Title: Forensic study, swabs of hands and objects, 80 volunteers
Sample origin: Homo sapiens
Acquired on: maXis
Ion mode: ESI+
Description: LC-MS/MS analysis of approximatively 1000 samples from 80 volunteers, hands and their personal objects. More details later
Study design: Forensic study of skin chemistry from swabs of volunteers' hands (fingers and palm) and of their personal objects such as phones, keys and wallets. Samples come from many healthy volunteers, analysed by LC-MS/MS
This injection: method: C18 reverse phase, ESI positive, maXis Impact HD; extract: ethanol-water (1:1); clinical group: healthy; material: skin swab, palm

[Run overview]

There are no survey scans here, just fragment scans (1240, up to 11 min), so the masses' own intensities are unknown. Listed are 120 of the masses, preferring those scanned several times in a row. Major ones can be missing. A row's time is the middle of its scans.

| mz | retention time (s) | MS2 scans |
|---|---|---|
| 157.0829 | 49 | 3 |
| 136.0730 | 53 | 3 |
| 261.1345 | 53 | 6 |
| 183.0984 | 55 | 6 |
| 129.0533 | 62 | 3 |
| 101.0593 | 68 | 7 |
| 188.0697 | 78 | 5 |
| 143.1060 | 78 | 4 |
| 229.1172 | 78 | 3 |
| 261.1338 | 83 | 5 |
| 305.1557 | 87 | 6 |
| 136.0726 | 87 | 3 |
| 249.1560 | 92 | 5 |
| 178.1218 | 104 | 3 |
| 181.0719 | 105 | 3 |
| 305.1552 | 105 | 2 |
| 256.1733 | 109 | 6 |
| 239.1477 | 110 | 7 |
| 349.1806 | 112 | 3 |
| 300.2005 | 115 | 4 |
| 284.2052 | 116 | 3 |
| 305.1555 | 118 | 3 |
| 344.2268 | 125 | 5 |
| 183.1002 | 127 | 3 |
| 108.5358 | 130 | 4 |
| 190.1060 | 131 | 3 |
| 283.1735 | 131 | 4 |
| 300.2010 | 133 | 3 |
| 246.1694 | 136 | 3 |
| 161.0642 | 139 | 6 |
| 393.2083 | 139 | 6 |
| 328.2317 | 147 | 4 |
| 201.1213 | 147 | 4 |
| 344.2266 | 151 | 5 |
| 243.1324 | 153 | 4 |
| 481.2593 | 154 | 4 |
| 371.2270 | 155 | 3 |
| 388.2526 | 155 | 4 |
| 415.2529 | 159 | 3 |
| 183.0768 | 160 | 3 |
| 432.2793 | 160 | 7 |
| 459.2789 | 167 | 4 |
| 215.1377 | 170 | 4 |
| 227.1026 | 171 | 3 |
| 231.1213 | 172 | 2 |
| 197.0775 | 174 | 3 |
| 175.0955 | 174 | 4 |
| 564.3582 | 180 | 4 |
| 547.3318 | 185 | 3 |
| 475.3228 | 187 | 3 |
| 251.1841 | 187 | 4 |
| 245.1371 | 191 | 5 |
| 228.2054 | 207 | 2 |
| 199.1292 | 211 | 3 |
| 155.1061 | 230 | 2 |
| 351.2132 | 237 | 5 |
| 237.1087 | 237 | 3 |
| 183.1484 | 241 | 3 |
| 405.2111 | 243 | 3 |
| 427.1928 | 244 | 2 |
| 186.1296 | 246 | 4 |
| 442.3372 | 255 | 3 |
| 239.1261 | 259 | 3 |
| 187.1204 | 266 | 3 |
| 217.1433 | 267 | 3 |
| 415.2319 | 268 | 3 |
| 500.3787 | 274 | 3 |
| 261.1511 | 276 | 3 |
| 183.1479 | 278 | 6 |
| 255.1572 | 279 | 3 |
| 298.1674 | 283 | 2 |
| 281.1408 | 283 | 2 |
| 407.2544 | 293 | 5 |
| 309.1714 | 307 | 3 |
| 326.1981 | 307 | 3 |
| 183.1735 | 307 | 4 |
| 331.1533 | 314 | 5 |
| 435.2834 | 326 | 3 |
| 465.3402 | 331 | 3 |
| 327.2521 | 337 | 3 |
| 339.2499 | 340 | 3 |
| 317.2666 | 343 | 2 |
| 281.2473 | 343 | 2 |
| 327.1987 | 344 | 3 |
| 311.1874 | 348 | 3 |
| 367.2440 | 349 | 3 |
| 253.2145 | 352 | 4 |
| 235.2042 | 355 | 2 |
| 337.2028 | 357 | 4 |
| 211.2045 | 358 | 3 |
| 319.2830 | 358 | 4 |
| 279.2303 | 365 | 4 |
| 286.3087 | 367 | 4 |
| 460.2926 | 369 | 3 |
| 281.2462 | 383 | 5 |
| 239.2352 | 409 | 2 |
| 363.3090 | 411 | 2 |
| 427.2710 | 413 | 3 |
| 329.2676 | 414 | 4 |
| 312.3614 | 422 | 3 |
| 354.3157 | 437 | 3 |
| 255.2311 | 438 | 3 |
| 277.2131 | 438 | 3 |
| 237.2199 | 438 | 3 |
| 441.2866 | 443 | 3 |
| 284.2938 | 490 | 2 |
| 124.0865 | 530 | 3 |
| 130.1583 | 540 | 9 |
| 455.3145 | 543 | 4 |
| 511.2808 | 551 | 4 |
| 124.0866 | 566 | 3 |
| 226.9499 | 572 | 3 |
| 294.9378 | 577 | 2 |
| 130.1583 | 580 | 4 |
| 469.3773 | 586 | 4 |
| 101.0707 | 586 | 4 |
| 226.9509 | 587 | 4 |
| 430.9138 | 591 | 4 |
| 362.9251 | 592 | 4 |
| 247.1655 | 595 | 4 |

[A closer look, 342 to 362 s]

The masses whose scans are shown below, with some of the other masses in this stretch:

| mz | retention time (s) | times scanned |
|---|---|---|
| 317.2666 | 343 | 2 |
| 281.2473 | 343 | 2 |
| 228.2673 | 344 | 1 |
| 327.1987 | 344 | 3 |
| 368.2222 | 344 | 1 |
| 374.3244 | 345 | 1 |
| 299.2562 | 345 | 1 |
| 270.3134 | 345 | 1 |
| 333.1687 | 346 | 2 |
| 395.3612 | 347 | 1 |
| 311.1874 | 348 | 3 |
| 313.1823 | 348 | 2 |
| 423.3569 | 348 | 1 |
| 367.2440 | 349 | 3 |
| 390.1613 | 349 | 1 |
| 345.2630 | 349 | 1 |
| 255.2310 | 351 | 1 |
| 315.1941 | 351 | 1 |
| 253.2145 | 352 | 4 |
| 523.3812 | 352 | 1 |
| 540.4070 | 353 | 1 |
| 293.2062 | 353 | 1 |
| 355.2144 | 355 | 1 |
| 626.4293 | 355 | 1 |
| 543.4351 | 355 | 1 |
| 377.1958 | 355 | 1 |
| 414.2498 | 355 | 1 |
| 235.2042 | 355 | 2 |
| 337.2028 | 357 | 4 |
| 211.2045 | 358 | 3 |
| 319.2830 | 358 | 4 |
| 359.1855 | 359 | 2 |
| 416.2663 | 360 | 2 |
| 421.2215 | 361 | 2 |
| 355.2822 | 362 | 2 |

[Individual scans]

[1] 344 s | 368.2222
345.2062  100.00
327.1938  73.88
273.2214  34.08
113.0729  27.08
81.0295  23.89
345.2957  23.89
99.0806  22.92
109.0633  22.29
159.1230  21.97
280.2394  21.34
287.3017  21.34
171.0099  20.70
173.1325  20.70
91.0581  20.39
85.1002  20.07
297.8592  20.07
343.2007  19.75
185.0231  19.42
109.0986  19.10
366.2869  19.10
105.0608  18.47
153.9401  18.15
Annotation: Best ion formula, uncertain: C23H30NO3+. Much of the strong signal is not assigned to this ion.

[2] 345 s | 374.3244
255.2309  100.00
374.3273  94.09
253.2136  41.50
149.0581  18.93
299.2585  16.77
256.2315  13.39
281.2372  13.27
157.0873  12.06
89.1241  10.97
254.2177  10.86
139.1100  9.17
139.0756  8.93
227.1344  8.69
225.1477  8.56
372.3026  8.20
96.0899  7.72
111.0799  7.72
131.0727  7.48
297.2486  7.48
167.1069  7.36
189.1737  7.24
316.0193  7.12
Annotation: Best ion formula, uncertain: C21H44NO4+. This scan alone may not settle the call.

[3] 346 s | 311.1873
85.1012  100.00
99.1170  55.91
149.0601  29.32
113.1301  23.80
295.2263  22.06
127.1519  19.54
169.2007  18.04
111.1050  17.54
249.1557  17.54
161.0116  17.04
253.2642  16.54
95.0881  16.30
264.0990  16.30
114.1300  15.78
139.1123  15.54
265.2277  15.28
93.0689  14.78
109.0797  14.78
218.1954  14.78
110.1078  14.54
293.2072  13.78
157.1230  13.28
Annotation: By mass alone: 139.1123 C9H15O+, 99.1170 C7H15+, 85.1012 C6H13+. Ranked ion formulas (unconfirmed): C16H28N2O2P+ 0.12. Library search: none.

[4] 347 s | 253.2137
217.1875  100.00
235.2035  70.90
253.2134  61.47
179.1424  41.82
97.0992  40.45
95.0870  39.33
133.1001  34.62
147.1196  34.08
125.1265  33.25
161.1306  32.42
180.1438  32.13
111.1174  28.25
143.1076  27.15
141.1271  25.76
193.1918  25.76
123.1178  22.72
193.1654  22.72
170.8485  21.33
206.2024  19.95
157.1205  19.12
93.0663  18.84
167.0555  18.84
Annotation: Best ion formula, uncertain: C16H29O2+. This scan alone may not settle the call. Much of the strong signal is not assigned to this ion.

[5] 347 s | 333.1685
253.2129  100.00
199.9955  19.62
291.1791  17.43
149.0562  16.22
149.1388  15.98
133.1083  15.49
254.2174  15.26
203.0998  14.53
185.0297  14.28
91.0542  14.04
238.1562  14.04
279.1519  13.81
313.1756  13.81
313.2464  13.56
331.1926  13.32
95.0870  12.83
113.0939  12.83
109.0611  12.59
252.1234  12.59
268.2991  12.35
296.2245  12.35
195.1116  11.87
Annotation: Losses from the precursor: SO3 to 253.2129. By mass alone: 149.1388 C5H17N4O+, 91.0542 C7H7+. No formula scored well. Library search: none.

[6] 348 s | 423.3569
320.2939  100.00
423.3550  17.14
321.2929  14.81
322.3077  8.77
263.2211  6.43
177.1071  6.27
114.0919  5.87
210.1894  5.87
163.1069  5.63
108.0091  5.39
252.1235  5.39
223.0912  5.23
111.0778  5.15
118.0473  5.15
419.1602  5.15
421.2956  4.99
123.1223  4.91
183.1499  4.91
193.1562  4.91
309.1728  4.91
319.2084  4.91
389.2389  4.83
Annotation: Best ion formula, uncertain: C25H47N2O3+. (p = 0.74). Likely class: Carboxylic acids and derivatives.
Annotated peaks:
  114.0919 C6H12NO+
  163.1069 C6H15N2O3+
  183.1499 C10H19N2O+
  320.2939 C21H38NO+
  322.3077 C21H40NO+
  423.3550 C25H47N2O3+ (precursor)

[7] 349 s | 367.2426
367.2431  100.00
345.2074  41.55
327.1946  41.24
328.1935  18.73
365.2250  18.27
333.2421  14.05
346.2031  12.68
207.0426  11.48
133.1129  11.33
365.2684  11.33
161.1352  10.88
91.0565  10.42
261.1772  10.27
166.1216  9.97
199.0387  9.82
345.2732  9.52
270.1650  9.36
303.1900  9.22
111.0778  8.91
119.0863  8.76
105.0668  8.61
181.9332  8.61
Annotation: Best ion formula, uncertain: C19H36NaO5+. This ion alone may not settle the call. Much of the strong signal is not assigned to this ion.

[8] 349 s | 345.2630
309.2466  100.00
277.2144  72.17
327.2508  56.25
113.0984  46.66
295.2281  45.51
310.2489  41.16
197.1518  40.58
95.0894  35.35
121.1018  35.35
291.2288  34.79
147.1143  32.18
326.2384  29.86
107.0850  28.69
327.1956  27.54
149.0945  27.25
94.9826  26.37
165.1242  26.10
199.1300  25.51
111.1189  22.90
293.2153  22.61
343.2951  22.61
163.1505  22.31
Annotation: Composition C19H37O5+; not identified further.

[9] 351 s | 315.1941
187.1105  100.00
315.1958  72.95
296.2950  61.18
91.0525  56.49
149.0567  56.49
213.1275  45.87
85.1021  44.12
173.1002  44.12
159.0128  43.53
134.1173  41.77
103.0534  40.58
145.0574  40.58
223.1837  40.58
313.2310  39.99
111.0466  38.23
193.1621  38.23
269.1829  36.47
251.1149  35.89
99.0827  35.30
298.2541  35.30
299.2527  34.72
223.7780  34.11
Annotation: C20H27O3+; most likely C20H26O3 as [M+H]+. No structure assigned. Much of the strong signal is not assigned to this ion.

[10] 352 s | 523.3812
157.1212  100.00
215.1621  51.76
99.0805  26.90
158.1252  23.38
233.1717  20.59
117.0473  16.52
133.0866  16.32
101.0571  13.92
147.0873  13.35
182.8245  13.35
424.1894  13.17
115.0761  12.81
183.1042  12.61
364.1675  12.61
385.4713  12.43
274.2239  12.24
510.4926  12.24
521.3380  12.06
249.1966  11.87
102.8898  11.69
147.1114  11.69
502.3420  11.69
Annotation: Best ion formula, uncertain: C27H55O9+. Much of the strong signal is not assigned to this ion.

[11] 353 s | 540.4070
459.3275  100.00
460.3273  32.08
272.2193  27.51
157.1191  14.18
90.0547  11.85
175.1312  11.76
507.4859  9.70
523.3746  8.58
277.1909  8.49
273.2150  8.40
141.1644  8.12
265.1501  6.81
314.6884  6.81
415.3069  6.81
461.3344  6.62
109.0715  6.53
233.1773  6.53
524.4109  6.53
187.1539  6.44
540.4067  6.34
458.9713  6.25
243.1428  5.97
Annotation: By mass alone: 141.1644 C10H21+, 90.0547 C3H8NO2+. No formula scored well. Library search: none.

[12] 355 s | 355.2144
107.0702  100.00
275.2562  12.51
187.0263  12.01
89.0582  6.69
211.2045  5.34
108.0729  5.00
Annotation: Losses from the precursor: SO3 to 275.2562. By mass alone: 107.0702 C4H11O3+. No formula scored well. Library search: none.

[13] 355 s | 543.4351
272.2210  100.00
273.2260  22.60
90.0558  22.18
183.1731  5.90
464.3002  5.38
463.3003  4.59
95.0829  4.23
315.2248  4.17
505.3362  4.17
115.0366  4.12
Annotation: Best ion formula, uncertain: C30H59N2O6+. (p = 0.67).
Annotated peaks:
  90.0558 C3H8NO2+
  183.1731 C12H23O+
  272.2210 C15H30NO3+
  315.2248 C16H31N2O4+

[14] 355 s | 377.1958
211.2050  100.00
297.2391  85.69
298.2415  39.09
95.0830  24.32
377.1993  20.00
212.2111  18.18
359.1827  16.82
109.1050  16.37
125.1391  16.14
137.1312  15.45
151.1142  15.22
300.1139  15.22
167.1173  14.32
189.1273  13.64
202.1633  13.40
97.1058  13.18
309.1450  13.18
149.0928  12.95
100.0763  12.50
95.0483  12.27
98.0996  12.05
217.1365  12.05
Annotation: Best ion formula, uncertain: C16H34NaO6S+. This scan alone may not settle the call.

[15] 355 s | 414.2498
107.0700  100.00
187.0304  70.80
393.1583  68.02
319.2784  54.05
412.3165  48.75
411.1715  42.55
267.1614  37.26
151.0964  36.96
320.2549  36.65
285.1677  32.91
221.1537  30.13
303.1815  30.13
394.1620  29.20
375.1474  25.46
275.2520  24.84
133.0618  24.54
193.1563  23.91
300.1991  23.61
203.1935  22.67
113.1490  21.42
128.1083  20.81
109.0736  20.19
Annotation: Best ion formula, uncertain: C18H40NO7S+. This scan alone may not settle the call.

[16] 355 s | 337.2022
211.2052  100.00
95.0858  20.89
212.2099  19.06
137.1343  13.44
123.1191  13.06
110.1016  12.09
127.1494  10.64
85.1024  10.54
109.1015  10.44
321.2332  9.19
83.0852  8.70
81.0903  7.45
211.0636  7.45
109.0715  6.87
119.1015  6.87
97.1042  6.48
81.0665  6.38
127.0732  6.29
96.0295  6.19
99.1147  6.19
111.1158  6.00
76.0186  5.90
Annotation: Best ion formula, uncertain: C16H33O5S+. (p = 0.54).
Annotated peaks:
  83.0852 C6H11+
  95.0858 C7H11+
  109.1015 C8H13+
  111.1158 C8H15+
  211.0636 C7H15O5S+
  211.2052 C14H27O+

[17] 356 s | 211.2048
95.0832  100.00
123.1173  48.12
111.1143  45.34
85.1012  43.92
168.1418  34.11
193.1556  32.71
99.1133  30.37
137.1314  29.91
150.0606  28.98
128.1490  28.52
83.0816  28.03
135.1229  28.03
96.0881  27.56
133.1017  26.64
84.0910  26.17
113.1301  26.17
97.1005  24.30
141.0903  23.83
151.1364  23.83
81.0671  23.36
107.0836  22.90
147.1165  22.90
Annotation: Best ion formula, uncertain: C14H27O+. Much of the strong signal is not assigned to this ion.

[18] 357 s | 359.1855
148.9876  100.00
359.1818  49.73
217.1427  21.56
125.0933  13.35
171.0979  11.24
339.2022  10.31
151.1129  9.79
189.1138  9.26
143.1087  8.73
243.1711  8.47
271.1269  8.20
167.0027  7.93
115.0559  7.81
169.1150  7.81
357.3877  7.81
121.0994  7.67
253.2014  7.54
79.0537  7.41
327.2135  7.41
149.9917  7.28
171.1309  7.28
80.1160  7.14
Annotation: By mass alone: 79.0537 C6H7+. No formula scored well. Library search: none.

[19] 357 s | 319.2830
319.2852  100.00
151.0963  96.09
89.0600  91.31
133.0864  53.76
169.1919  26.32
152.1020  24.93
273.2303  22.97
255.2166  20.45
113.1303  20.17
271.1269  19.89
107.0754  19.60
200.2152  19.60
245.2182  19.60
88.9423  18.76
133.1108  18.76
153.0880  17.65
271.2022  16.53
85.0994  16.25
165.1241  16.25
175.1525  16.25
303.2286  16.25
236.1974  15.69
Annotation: Tentatively Triethylene Glycol Monododecyl Ether, CCCCCCCCCCCCOCCOCCOCCO or a related isomer (C18H38O4, [M+H]+). Much of the strong signal is not assigned to this ion.

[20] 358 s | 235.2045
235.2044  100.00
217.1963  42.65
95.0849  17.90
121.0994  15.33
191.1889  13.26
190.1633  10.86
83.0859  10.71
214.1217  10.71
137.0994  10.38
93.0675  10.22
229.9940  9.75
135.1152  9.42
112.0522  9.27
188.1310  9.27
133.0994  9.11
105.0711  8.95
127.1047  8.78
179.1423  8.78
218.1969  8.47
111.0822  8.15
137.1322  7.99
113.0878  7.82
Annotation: Composition C16H27O+; not identified further. This scan alone may not settle the call.

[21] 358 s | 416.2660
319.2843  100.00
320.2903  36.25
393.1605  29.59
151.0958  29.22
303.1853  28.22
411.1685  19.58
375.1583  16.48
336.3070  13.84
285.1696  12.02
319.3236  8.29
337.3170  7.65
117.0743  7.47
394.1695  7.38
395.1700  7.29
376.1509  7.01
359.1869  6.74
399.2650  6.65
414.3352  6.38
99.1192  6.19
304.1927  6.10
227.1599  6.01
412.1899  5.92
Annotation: Composition C18H42NO7S+; not identified further. This scan alone may not settle the call. (p = 0.91).
Annotated peaks:
  151.0958 C6H15O4+
  304.1927 C15H30NO3S+
  319.2843 C18H39O4+

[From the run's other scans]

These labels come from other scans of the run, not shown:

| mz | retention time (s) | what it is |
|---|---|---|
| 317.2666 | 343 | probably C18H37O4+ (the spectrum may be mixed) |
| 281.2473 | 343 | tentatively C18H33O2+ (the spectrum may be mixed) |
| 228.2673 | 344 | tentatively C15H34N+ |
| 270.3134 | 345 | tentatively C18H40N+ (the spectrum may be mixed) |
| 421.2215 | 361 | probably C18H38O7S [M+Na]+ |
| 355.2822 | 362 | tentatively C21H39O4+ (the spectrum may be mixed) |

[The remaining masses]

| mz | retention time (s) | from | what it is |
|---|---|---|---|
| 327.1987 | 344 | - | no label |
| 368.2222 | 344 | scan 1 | tentatively C23H30NO3+ (the spectrum may be mixed) |
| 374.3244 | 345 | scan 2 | tentatively C21H44NO4+ |
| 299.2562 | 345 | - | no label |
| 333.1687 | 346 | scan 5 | no label |
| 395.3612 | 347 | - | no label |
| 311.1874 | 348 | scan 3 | no label |
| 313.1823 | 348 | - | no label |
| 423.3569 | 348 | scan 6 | tentatively C25H47N2O3+ |
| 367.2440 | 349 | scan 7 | tentatively C19H36NaO5+ (the spectrum may be mixed) |
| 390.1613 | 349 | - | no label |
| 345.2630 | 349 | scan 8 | probably C19H37O5+ |
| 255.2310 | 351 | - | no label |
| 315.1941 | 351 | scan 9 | probably C20H26O3 [M+H]+ (the spectrum may be mixed) |
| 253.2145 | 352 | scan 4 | tentatively C16H29O2+ (the spectrum may be mixed) |
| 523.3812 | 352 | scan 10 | tentatively C27H55O9+ (the spectrum may be mixed) |
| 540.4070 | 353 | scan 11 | no label |
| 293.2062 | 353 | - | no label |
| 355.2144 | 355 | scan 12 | no label |
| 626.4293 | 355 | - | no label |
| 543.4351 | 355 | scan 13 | tentatively C30H59N2O6+ |
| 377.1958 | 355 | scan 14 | tentatively C16H34NaO6S+ |
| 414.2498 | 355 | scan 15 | tentatively C18H40NO7S+ |
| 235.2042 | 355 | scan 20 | probably C16H27O+ |
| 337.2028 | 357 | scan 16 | tentatively C16H33O5S+ |
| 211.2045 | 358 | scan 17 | tentatively C14H27O+ (the spectrum may be mixed) |
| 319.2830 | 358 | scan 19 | tentatively Triethylene Glycol Monododecyl Ether or an isomer, C18H38O4 [M+H]+ (the spectrum may be mixed), usually a lab contaminant |
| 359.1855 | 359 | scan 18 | no label |
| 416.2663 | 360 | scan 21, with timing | probably [M+NH4]+ of the molecule that gives 421.2215 (C18H38O7S) |

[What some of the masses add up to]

- At 361 s, 2 masses probably come from one molecule, C18H38O7S: 421.2215 [M+Na]+ and 416.2663 [M+NH4]+.